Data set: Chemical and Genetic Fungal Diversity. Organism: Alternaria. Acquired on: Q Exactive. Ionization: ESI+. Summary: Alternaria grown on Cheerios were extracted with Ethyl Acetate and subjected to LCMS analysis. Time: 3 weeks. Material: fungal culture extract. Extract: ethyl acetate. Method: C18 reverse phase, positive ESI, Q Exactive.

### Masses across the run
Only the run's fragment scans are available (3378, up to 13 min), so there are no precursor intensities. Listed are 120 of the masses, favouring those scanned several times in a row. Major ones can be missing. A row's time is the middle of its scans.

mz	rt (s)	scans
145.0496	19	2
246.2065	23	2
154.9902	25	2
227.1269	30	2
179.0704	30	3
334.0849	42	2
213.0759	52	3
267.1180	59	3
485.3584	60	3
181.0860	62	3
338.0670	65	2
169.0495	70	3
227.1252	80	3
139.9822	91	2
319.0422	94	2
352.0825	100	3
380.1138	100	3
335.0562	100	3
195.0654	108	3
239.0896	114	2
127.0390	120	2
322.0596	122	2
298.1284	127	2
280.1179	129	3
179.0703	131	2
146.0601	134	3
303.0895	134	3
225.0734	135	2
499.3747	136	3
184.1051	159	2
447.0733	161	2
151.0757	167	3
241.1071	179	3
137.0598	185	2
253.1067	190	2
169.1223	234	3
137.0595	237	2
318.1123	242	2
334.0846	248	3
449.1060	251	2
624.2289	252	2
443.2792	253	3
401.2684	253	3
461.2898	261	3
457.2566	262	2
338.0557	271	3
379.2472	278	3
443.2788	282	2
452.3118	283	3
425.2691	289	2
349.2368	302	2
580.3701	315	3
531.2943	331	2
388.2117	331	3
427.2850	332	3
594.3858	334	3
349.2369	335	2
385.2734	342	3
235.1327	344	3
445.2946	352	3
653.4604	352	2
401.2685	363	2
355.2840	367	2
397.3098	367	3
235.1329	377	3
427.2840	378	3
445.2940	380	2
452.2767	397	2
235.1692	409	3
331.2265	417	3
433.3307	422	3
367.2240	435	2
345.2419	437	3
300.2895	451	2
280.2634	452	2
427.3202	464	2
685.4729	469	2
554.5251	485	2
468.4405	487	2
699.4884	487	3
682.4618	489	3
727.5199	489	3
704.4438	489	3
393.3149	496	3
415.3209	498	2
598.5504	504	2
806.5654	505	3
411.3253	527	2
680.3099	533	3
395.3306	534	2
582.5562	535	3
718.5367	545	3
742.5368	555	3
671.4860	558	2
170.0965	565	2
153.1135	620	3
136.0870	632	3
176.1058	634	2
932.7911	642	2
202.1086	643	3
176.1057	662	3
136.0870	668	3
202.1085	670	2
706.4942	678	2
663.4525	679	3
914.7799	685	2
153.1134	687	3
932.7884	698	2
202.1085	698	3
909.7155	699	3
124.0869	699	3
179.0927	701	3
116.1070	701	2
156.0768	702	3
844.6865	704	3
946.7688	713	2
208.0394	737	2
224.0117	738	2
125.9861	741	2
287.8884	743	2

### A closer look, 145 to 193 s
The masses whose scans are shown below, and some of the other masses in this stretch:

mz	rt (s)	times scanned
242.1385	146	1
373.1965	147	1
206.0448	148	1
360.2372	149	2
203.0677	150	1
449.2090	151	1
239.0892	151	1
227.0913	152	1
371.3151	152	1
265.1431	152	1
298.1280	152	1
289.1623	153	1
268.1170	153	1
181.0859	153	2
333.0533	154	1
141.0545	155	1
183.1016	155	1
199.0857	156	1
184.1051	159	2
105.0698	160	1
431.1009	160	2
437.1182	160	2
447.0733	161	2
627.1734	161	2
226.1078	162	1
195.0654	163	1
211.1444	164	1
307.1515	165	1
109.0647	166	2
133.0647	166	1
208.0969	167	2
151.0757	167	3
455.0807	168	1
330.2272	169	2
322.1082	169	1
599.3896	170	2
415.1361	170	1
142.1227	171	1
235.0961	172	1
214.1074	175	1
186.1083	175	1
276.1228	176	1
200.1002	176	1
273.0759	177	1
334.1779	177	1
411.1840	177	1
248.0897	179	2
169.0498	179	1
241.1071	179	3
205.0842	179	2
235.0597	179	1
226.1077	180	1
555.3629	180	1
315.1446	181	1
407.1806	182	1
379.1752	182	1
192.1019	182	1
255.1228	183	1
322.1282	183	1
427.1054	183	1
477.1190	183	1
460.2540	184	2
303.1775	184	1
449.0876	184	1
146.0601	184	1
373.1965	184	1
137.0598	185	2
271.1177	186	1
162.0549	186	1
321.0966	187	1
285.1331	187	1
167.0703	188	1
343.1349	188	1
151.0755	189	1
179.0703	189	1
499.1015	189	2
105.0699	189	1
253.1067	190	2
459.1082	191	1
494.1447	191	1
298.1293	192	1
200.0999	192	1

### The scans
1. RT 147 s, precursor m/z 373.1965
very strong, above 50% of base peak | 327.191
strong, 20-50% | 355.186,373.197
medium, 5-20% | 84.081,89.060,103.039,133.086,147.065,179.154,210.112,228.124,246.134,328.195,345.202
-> Likely formula C17H28N2O7 ([M+H]+, ion C17H29N2O7+). Estimated probability 0.94.
Peaks: m/z 84.081 C5H10N+; m/z 89.060 C4H9O2+; m/z 103.039 C4H7O3+; m/z 133.086 C6H13O3+; m/z 147.065 C6H11O4+; m/z 179.154 C11H19N2+; m/z 210.112 C11H16NO3+; m/z 228.124 C11H18NO4+; m/z 246.134 C11H20NO5+; m/z 327.191 C16H27N2O5+ loss of CH2O2; m/z 345.202 C16H29N2O6+ loss of CO; m/z 355.186 C17H27N2O6+ loss of H2O; m/z 373.197 C17H29N2O7+ precursor

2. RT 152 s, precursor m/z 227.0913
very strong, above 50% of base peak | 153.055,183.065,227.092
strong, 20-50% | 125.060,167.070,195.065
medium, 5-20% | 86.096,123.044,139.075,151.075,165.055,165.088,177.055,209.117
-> Level 4: C11H15O5+.
Peaks: m/z 123.044 C7H7O2+; m/z 125.060 C7H9O2+; m/z 139.075 C8H11O2+ loss of C3H4O3; m/z 151.075 C9H11O2+ loss of C2H4O3; m/z 153.055 C8H9O3+ loss of C3H6O2; m/z 165.055 C9H9O3+ loss of C2H6O2; m/z 167.070 C9H11O3+ loss of C2H4O2; m/z 177.055 C10H9O3+; m/z 183.065 C9H11O4+ loss of C2H4O; m/z 195.065 C10H11O4+ loss of CH4O; m/z 227.092 C11H15O5+ precursor

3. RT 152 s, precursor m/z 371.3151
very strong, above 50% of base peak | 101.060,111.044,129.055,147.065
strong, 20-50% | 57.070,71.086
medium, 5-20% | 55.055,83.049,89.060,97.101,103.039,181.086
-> C22H42O4, [M+H]+: Di(2-ethylhexyl) adipate or an isomer (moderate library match). CCCCC(CC)COC(=O)CCCCC(=O)OCC(CC)CCCC. Class: Fatty Acyls.
Peaks: m/z 55.055 C4H7+; m/z 57.070 C4H9+; m/z 71.086 C5H11+; m/z 83.049 C5H7O+; m/z 101.060 C5H9O2+; m/z 111.044 C6H7O2+; m/z 129.055 C6H9O3+; m/z 147.065 C6H11O4+

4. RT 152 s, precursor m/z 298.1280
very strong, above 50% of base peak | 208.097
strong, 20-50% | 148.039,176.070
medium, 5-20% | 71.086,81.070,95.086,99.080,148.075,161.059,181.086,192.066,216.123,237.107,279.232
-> Best ion formula, uncertain: C14H20NO6+. Estimated probability 0.77.
Peaks: m/z 71.086 C5H11+; m/z 81.070 C6H9+; m/z 95.086 C7H11+; m/z 99.080 C6H11O+; m/z 148.039 C8H6NO2+; m/z 148.075 C9H10NO+; m/z 161.059 C10H9O2+; m/z 176.070 C10H10NO2+; m/z 181.086 C10H13O3+; m/z 192.066 C10H10NO3+; m/z 208.097 C11H14NO3+ loss of C3H6O3; m/z 216.123 C10H18NO4+ loss of C4H2O2

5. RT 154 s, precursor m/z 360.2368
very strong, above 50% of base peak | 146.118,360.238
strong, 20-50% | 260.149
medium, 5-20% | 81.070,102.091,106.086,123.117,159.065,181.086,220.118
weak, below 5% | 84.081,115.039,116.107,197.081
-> Likely formula C18H33NO6 ([M+H]+, ion C18H34NO6+). Estimated probability 0.98. Likely class: Fatty Acyls.
Possible structures for C18H33NO6 [M+H]+ (probability): COC(=O)CCC(=O)OCCOCCN1C(C)(C)CC(O)CC1(C)C (in silico) (13%); COC(=O)CCC(=O)OC1CC(C)(C)N(OCC(C)(C)O)C(C)(C)C1 (7%); something else (80%)
Peaks: m/z 81.070 C6H9+; m/z 84.081 C5H10N+; m/z 102.091 C5H12NO+; m/z 106.086 C4H12NO2+; m/z 115.039 C5H7O3+; m/z 116.107 C6H14NO+; m/z 123.117 C9H15+; m/z 146.118 C7H16NO2+; m/z 159.065 C7H11O4+; m/z 181.086 C10H13O3+; m/z 197.081 C10H13O4+; m/z 220.118 C9H18NO5+; m/z 260.149 C12H22NO5+; m/z 360.238 C18H34NO6+ precursor

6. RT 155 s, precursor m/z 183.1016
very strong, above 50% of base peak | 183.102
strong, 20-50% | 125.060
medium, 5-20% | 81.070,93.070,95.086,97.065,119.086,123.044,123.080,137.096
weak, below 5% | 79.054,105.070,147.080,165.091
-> Composition C10H15O3+; not identified further. Estimated probability 1.00.
Peaks: m/z 79.054 C6H7+; m/z 81.070 C6H9+; m/z 93.070 C7H9+ loss of C3H6O3; m/z 95.086 C7H11+ loss of C3H4O3; m/z 97.065 C6H9O+ loss of C4H6O2; m/z 105.070 C8H9+ loss of C2H6O3; m/z 119.086 C9H11+ loss of CH2O2 + H2O; m/z 123.044 C7H7O2+ loss of C3H8O; m/z 123.080 C8H11O+ loss of C2H4O2; m/z 125.060 C7H9O2+ loss of C3H6O; m/z 137.096 C9H13O+ loss of CH2O2; m/z 147.080 C10H11O+ loss of 2 H2O; m/z 165.091 C10H13O2+ loss of H2O; m/z 183.102 C10H15O3+ precursor

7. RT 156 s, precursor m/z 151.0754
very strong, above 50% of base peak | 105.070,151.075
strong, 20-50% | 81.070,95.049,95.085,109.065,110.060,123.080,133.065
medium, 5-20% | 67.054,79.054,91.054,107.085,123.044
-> Composition C9H11O2+; not identified further. Estimated probability 1.00.
Peaks: m/z 67.054 C5H7+ loss of C4H4O2; m/z 79.054 C6H7+ loss of C3H4O2; m/z 81.070 C6H9+ loss of C3H2O2; m/z 91.054 C7H7+ loss of C2H4O2; m/z 95.049 C6H7O+ loss of C3H4O; m/z 95.085 C7H11+ loss of C2O2; m/z 105.070 C8H9+ loss of CH2O2; m/z 107.085 C8H11+ loss of CO2; m/z 109.065 C7H9O+ loss of C2H2O; m/z 123.044 C7H7O2+ loss of C2H4; m/z 123.080 C8H11O+ loss of CO; m/z 133.065 C9H9O+ loss of H2O; m/z 151.075 C9H11O2+ precursor

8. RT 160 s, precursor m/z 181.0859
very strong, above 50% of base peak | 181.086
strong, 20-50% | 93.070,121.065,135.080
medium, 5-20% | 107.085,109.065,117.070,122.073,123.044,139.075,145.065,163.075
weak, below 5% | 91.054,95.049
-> Composition C10H13O3+; not identified further. Estimated probability 1.00.
Peaks: m/z 91.054 C7H7+ loss of C3H6O3; m/z 93.070 C7H9+ loss of C3H4O3; m/z 95.049 C6H7O+ loss of C4H6O2; m/z 107.085 C8H11+ loss of C2H2O3; m/z 109.065 C7H9O+ loss of C3H4O2; m/z 117.070 C9H9+ loss of CH2O2 + H2O; m/z 121.065 C8H9O+ loss of C2H4O2; m/z 122.073 C8H10O+•; m/z 123.044 C7H7O2+ loss of C3H6O; m/z 135.080 C9H11O+ loss of CH2O2; m/z 139.075 C8H11O2+ loss of C2H2O; m/z 145.065 C10H9O+ loss of 2 H2O; m/z 163.075 C10H11O2+ loss of H2O; m/z 181.086 C10H13O3+ precursor

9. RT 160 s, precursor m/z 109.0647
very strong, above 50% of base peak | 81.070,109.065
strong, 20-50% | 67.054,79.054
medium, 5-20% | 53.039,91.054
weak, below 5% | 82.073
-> Composition C7H9O+; not identified further. Estimated probability 1.00.
Peaks: m/z 53.039 C4H5+ loss of C3H4O; m/z 67.054 C5H7+ loss of C2H2O; m/z 79.054 C6H7+ loss of CH2O; m/z 81.070 C6H9+ loss of CO; m/z 91.054 C7H7+ loss of H2O; m/z 109.065 C7H9O+ precursor

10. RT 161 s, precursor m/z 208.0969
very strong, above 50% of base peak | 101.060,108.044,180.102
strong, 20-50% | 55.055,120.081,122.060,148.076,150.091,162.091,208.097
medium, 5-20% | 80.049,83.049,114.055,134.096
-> Composition C11H14NO3+; not identified further. Estimated probability 0.99.
Peaks: m/z 55.055 C4H7+; m/z 80.049 C5H6N+; m/z 83.049 C5H7O+; m/z 101.060 C5H9O2+; m/z 108.044 C6H6NO+; m/z 114.055 C5H8NO2+ loss of C6H6O; m/z 120.081 C8H10N+ loss of C3H4O3; m/z 122.060 C7H8NO+ loss of C4H6O2; m/z 134.096 C9H12N+ loss of C2H2O3; m/z 148.076 C9H10NO+ loss of C2H4O2; m/z 150.091 C9H12NO+ loss of C2H2O2; m/z 162.091 C10H12NO+ loss of CH2O2; m/z 180.102 C10H14NO2+ loss of CO; m/z 208.097 C11H14NO3+ precursor

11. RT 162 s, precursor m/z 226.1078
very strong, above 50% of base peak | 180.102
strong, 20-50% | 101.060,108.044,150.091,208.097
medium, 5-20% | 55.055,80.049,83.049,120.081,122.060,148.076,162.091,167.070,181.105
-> Likely formula C11H15NO4 ([M+H]+, ion C11H16NO4+). Estimated probability 1.00.
Possible structures for C11H15NO4 [M+H]+ (probability): 5-[2-formyl-5-(hydroxymethyl)pyrrol-1-yl]pentanoic acid, O=Cc1ccc(CO)n1CCCCC(=O)O (in silico) (11%); something else (89%)
Peaks: m/z 55.055 C4H7+; m/z 80.049 C5H6N+; m/z 83.049 C5H7O+; m/z 101.060 C5H9O2+; m/z 108.044 C6H6NO+; m/z 120.081 C8H10N+; m/z 122.060 C7H8NO+; m/z 148.076 C9H10NO+ loss of C2H6O3; m/z 150.091 C9H12NO+ loss of C2H4O3; m/z 162.091 C10H12NO+ loss of CH2O2 + H2O; m/z 167.070 C9H11O3+ loss of C2H5NO; m/z 180.102 C10H14NO2+ loss of CH2O2; m/z 208.097 C11H14NO3+ loss of H2O

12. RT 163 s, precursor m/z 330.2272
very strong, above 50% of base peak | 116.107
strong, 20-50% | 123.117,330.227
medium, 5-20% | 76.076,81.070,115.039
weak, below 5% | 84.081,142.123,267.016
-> Likely formula C17H31NO5 ([M+H]+, ion C17H32NO5+). Estimated probability 0.97. Likely class: Fatty Acyls.
Possible structures for C17H31NO5 [M+H]+ (probability): COCCN1C(C)(C)CC(OC(=O)CCCC(=O)O)CC1(C)C (in silico) (9%); COCCN1C(C)(C)CC(OC(=O)CCC(=O)OC)CC1(C)C (in silico) (6%); something else (85%)
Peaks: m/z 76.076 C3H10NO+; m/z 81.070 C6H9+; m/z 84.081 C5H10N+; m/z 115.039 C5H7O3+; m/z 116.107 C6H14NO+; m/z 123.117 C9H15+; m/z 142.123 C8H16NO+; m/z 330.227 C17H32NO5+ precursor

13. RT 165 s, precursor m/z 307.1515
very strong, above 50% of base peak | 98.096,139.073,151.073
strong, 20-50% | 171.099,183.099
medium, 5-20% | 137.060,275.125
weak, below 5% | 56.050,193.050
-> Best ion formula, uncertain: C15H24NaO5+. This ion alone may not settle the call. Estimated probability 0.83.
Peaks: m/z 137.060 C8H9O2+; m/z 139.073 C6H12NaO2+; m/z 151.073 C7H12NaO2+; m/z 171.099 C7H16NaO3+; m/z 183.099 C8H16NaO3+; m/z 275.125 C14H20NaO4+ loss of CH4O

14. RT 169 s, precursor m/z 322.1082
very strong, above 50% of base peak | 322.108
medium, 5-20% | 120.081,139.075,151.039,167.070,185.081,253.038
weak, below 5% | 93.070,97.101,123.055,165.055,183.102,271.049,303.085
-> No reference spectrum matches. No formula scored well. Small ions: 167.070 C9H11O3+, 123.055 C6H7N2O+, 120.081 C8H10N+, 97.101 C7H13+, 93.070 C7H9+.

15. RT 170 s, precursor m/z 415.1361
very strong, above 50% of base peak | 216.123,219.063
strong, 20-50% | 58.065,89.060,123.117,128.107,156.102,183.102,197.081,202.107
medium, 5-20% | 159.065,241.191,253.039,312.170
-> Composition C20H24NaO8+; not identified further. This ion alone may not settle the call.

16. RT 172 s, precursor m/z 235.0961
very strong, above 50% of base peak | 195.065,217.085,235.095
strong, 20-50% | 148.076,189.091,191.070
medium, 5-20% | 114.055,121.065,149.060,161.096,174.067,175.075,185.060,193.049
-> Composition C13H15O4+; not identified further. Estimated probability 1.00.
Peaks: m/z 121.065 C8H9O+; m/z 149.060 C9H9O2+ loss of C4H6O2; m/z 161.096 C11H13O+ loss of C2H2O3; m/z 175.075 C11H11O2+ loss of C2H4O2; m/z 185.060 C12H9O2+; m/z 189.091 C12H13O2+ loss of CH2O2; m/z 191.070 C11H11O3+ loss of C2H4O; m/z 193.049 C10H9O4+ loss of C3H6; m/z 195.065 C10H11O4+ loss of C3H4; m/z 217.085 C13H13O3+ loss of H2O; m/z 235.095 C13H15O4+ precursor

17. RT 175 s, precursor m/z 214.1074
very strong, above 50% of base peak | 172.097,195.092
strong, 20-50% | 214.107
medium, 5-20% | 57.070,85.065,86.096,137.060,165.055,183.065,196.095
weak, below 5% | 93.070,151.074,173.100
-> Likely formula C10H15NO4 ([M+H]+, ion C10H16NO4+). Estimated probability 0.84.
Peaks: m/z 57.070 C4H9+; m/z 85.065 C5H9O+; m/z 86.096 C5H12N+; m/z 93.070 C7H9+; m/z 137.060 C8H9O2+ loss of C2H7NO2; m/z 165.055 C9H9O3+; m/z 172.097 C8H14NO3+ loss of C2H2O; m/z 183.065 C9H11O4+ loss of CH5N; m/z 214.107 C10H16NO4+ precursor

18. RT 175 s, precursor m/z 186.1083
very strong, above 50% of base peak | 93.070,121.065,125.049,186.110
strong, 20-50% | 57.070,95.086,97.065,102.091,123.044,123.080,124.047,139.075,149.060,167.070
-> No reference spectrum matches. No formula scored well. Small ions: 102.091 C5H12NO+.

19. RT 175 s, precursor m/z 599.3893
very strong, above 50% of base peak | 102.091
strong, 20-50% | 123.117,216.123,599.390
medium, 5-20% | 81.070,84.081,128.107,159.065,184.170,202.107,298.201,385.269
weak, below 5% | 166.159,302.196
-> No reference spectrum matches. Formula candidates: C31H55N2O9+ 0.59. Assuming C31H55N2O9+: assigned ions: 385.269 C20H37N2O5+, 302.196 C15H28NO5+, 298.201 C16H28NO4+, 216.123 C10H18NO4+, 202.107 C9H16NO4+, 184.170 C11H22NO+, 166.159 C11H20N+, 159.065 C7H11O4+, 128.107 C7H14NO+, 123.117 C9H15+, 102.091 C5H12NO+, 84.081 C5H10N+, 81.070 C6H9+.

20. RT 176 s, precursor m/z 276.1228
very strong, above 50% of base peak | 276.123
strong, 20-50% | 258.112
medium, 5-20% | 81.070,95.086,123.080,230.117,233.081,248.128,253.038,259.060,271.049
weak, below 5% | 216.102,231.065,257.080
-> Likely formula C15H17NO4 ([M+H]+, ion C15H18NO4+). Estimated probability 0.82.
Peaks: m/z 81.070 C6H9+; m/z 95.086 C7H11+; m/z 123.080 C8H11O+; m/z 216.102 C13H14NO2+ loss of C2H4O2; m/z 230.117 C14H16NO2+ loss of CH2O2; m/z 231.065 C13H11O4+ loss of C2H7N; m/z 233.081 C13H13O4+ loss of C2H5N; m/z 248.128 C14H18NO3+ loss of CO; m/z 258.112 C15H16NO3+ loss of H2O; m/z 276.123 C15H18NO4+ precursor

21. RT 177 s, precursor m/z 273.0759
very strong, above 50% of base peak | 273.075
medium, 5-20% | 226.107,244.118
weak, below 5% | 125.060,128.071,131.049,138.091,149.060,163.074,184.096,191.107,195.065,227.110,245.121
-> Best ion formula, uncertain: C15H13O5+. A better scan would help confirm this.

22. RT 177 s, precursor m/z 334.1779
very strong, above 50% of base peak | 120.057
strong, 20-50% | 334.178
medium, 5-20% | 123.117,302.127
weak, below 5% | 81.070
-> Likely formula C16H28ClNO4 ([M+H]+, ion C16H29ClNO4+). Estimated probability 0.75.
Possible structures for C16H28ClNO4 [M+H]+ (probability): CC1(C)CC(OC(=O)CCCC(=O)O)CC(C)(C)N1CCCl (in silico) (14%); something else (86%)
Peaks: m/z 81.070 C6H9+; m/z 120.057 C5H11ClN+; m/z 123.117 C9H15+; m/z 334.178 C16H29ClNO4+ precursor

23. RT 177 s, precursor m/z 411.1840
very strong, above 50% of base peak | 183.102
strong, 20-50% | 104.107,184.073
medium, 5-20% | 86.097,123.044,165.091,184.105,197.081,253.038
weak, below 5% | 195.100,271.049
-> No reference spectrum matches. No formula scored well. Small ions: 123.044 C7H7O2+, 104.107 C5H14NO+, 86.097 C5H12N+.

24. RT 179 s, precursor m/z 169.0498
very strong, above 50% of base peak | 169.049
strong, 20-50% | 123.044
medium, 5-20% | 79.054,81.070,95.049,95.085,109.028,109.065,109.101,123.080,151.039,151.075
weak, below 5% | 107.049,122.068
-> Likely formula C8H8O4 ([M+H]+, ion C8H9O4+). Estimated probability 0.81.
Possible structures for C8H8O4 [M+H]+ (probability): Norcantharidin, O=C1OC(=O)C2C3CCC(O3)C12 (10%); 5,7,9-trioxatricyclo[6.3.0.02,6]undec-10-en-4-one, O=C1CC2C(O1)OC1OC=CC12 (4%); something else (86%)
Peaks: m/z 79.054 C6H7+ loss of C2H2O4; m/z 81.070 C6H9+ loss of C2O4; m/z 95.049 C6H7O+ loss of C2H2O3; m/z 107.049 C7H7O+ loss of CH2O3; m/z 109.028 C6H5O2+ loss of C2H4O2; m/z 123.044 C7H7O2+ loss of CH2O2; m/z 151.039 C8H7O3+ loss of H2O; m/z 169.049 C8H9O4+ precursor

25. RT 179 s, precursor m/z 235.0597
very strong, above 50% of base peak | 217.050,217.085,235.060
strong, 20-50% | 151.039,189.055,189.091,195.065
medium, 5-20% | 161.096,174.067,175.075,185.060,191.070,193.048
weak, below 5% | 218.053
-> Likely formula C12H10O5 ([M+H]+, ion C12H11O5+). Estimated probability 0.81.
Possible structures for C12H10O5 [M+H]+ (probability): 6-(2,4-dihydroxy-6-methylphenyl)-4-hydroxypyran-2-one, Cc1cc(O)cc(O)c1-c1cc(O)cc(=O)o1 (37%); 3-acetyl-4,7-dihydroxy-5-methylchromen-2-one, CC(=O)c1c(O)c2c(C)cc(O)cc2oc1=O (12%); 6-[(3,5-dihydroxyphenyl)methyl]-4-hydroxypyran-2-one, O=c1cc(O)cc(Cc2cc(O)cc(O)c2)o1 (3%); something else (48%)
Peaks: m/z 151.039 C8H7O3+ loss of C4H4O2; m/z 189.055 C11H9O3+ loss of CH2O2; m/z 191.070 C11H11O3+ loss of CO2; m/z 217.050 C12H9O4+ loss of H2O; m/z 235.060 C12H11O5+ precursor

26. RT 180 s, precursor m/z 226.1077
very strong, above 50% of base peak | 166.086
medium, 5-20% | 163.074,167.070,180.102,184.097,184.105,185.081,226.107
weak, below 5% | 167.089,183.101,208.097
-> Likely formula C11H15NO4 ([M+H]+, ion C11H16NO4+). Estimated probability 0.85.
Peaks: m/z 166.086 C9H12NO2+ loss of C2H4O2; m/z 167.070 C9H11O3+ loss of C2H5NO; m/z 180.102 C10H14NO2+ loss of CH2O2; m/z 183.101 C10H15O3+ loss of HNCO; m/z 184.097 C9H14NO3+ loss of C2H2O; m/z 185.081 C9H13O4+ loss of C2H3N; m/z 208.097 C11H14NO3+ loss of H2O; m/z 226.107 C11H16NO4+ precursor

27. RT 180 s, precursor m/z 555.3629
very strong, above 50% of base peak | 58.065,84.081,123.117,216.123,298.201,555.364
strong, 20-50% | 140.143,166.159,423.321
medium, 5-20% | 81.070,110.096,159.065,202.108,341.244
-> Likely formula C29H50N2O8 ([M+H]+, ion C29H51N2O8+). Estimated probability 0.90.
Peaks: m/z 58.065 C3H8N+; m/z 81.070 C6H9+; m/z 84.081 C5H10N+; m/z 110.096 C7H12N+; m/z 123.117 C9H15+; m/z 140.143 C9H18N+; m/z 159.065 C7H11O4+; m/z 166.159 C11H20N+; m/z 202.108 C9H16NO4+; m/z 216.123 C10H18NO4+; m/z 298.201 C16H28NO4+; m/z 341.244 C18H33N2O4+; m/z 423.321 C24H43N2O4+; m/z 555.364 C29H51N2O8+ precursor

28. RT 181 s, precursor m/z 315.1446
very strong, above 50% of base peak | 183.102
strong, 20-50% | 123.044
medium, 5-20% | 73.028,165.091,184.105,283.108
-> Best ion formula, uncertain: C15H23O7+. Estimated probability 0.54.
Possible structures for C15H22O7 [M+H]+ (probability): CC(CCc1ccc(O)cc1O)OC1OCC(O)C(O)C1O (11%); CC1=CC(=O)OC2CC(OC3OCC(O)C(O)C3O)CCC12 (3%); something else (86%)
Peaks: m/z 73.028 C3H5O2+; m/z 123.044 C7H7O2+; m/z 165.091 C10H13O2+; m/z 183.102 C10H15O3+

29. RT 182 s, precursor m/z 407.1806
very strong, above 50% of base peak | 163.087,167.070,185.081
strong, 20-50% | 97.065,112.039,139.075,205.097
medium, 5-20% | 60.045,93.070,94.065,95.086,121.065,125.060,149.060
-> Best ion formula, uncertain: C20H27N2O7+. This ion alone may not settle the call. Estimated probability 0.60.
Peaks: m/z 60.045 C2H6NO+; m/z 93.070 C7H9+; m/z 94.065 C6H8N+; m/z 95.086 C7H11+; m/z 97.065 C6H9O+; m/z 112.039 C5H6NO2+; m/z 121.065 C8H9O+; m/z 125.060 C7H9O2+; m/z 139.075 C8H11O2+; m/z 149.060 C9H9O2+; m/z 163.087 C9H11N2O+; m/z 167.070 C9H11O3+; m/z 185.081 C9H13O4+; m/z 205.097 C11H13N2O2+

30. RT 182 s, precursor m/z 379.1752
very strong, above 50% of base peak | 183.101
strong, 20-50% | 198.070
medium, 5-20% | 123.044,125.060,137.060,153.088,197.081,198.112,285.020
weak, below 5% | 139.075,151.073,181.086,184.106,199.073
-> Likely formula C20H26O7 ([M+H]+, ion C20H27O7+). Estimated probability 0.70.
Possible structures for C20H26O7 [M+H]+ (probability): CC(=O)CC1CCCC=CC(=O)OC(CC(C)=O)CCC(=O)C=CC(=O)O1 (in silico) (15%); 4,7,9,9'-Tetrahydroxy-3,3'-dimethoxy-8-O-4'-neolignan, COc1cc(C(O)C(CO)Oc2ccc(CCCO)cc2OC)ccc1O (5%); something else (80%)
Peaks: m/z 123.044 C7H7O2+; m/z 125.060 C7H9O2+; m/z 137.060 C8H9O2+; m/z 139.075 C8H11O2+; m/z 181.086 C10H13O3+; m/z 183.101 C10H15O3+; m/z 197.081 C10H13O4+

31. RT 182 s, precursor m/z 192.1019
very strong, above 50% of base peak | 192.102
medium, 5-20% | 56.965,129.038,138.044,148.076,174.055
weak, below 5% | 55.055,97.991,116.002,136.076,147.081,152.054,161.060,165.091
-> Best ion formula, uncertain: C11H14NO2+.

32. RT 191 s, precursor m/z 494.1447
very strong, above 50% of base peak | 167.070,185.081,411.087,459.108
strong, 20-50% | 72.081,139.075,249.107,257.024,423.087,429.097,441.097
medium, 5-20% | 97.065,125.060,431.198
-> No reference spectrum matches. Formula candidates: C23H25FNO10+ 0.32. Losses from the precursor: H2O + NH3 to 459.108. Small ions: 167.070 C9H11O3+, 139.075 C8H11O2+, 125.060 C7H9O2+, 97.065 C6H9O+, 72.081 C4H10N+.

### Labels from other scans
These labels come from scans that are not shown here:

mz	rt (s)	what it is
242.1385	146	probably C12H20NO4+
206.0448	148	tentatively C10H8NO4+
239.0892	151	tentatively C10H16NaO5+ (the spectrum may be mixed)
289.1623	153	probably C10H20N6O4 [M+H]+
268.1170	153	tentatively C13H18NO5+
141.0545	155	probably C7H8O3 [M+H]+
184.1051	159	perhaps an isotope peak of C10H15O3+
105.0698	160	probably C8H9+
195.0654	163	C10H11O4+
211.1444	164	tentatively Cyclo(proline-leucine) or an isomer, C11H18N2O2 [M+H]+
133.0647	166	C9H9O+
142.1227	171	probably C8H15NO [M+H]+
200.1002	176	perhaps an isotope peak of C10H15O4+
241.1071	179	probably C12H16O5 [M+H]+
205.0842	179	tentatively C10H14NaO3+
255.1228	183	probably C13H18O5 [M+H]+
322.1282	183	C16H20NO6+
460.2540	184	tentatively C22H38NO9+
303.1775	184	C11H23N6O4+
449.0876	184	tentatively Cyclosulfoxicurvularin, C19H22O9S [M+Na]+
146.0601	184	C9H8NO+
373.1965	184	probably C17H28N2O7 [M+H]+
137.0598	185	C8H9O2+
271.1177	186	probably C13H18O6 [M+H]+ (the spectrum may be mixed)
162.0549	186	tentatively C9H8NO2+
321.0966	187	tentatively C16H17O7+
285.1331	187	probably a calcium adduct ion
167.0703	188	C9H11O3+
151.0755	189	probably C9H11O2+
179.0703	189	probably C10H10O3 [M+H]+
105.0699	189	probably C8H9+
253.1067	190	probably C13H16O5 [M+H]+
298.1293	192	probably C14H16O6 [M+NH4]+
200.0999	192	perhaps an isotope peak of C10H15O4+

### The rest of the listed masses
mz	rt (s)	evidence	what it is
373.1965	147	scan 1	probably C17H28N2O7 [M+H]+
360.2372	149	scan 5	probably C18H33NO6 [M+H]+
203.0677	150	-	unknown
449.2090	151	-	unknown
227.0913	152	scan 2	C11H15O5+
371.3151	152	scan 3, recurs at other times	tentatively Di(2-ethylhexyl) adipate or an isomer, C22H42O4 [M+H]+, usually a lab contaminant (perhaps background, or a peak's tail)
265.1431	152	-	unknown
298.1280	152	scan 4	tentatively C14H20NO6+
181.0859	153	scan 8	C10H13O3+
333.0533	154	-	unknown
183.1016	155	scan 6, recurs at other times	C10H15O3+ (perhaps background, or a peak's tail)
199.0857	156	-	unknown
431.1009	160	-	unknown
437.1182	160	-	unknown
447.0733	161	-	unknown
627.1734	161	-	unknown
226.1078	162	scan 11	probably C11H15NO4 [M+H]+
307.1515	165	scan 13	tentatively C15H24NaO5+
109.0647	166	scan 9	C7H9O+
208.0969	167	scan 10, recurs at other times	C11H14NO3+ (perhaps background, or a peak's tail)
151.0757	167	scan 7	C9H11O2+
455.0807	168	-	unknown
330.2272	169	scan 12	probably C17H31NO5 [M+H]+
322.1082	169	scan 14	unknown
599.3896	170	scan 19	unknown
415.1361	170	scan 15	probably C20H24NaO8+
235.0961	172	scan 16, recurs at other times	C13H15O4+ (perhaps background, or a peak's tail)
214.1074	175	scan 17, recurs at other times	probably C10H15NO4 [M+H]+ (perhaps background, or a peak's tail)
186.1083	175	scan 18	unknown
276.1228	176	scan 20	probably C15H17NO4 [M+H]+
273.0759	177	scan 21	tentatively C15H13O5+
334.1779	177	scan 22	probably C16H28ClNO4 [M+H]+
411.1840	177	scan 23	unknown
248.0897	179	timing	probably [M+Na]+ of the molecule that gives 226.1077 (C11H15NO4)
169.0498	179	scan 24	probably C8H8O4 [M+H]+
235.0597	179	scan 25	probably C12H10O5 [M+H]+
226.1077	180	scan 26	probably C11H15NO4 [M+H]+
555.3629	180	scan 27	probably C29H50N2O8 [M+H]+
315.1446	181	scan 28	tentatively C15H23O7+
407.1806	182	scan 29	tentatively C20H27N2O7+
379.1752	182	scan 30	probably C20H26O7 [M+H]+
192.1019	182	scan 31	tentatively C11H14NO2+
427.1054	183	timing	probably [M+H]+ of the molecule that gives 449.0876 (tentatively Cyclosulfoxicurvularin)
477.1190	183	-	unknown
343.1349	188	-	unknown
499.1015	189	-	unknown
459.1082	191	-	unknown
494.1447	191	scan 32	unknown

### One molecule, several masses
- At 180 s, 2 masses probably come from one molecule, C11H15NO4: 226.1077 [M+H]+ and 248.0897 [M+Na]+.
- At 184 s, 2 masses probably come from one molecule, tentatively Cyclosulfoxicurvularin (C19H22O9S): 449.0876 [M+Na]+ and 427.1054 [M+H]+.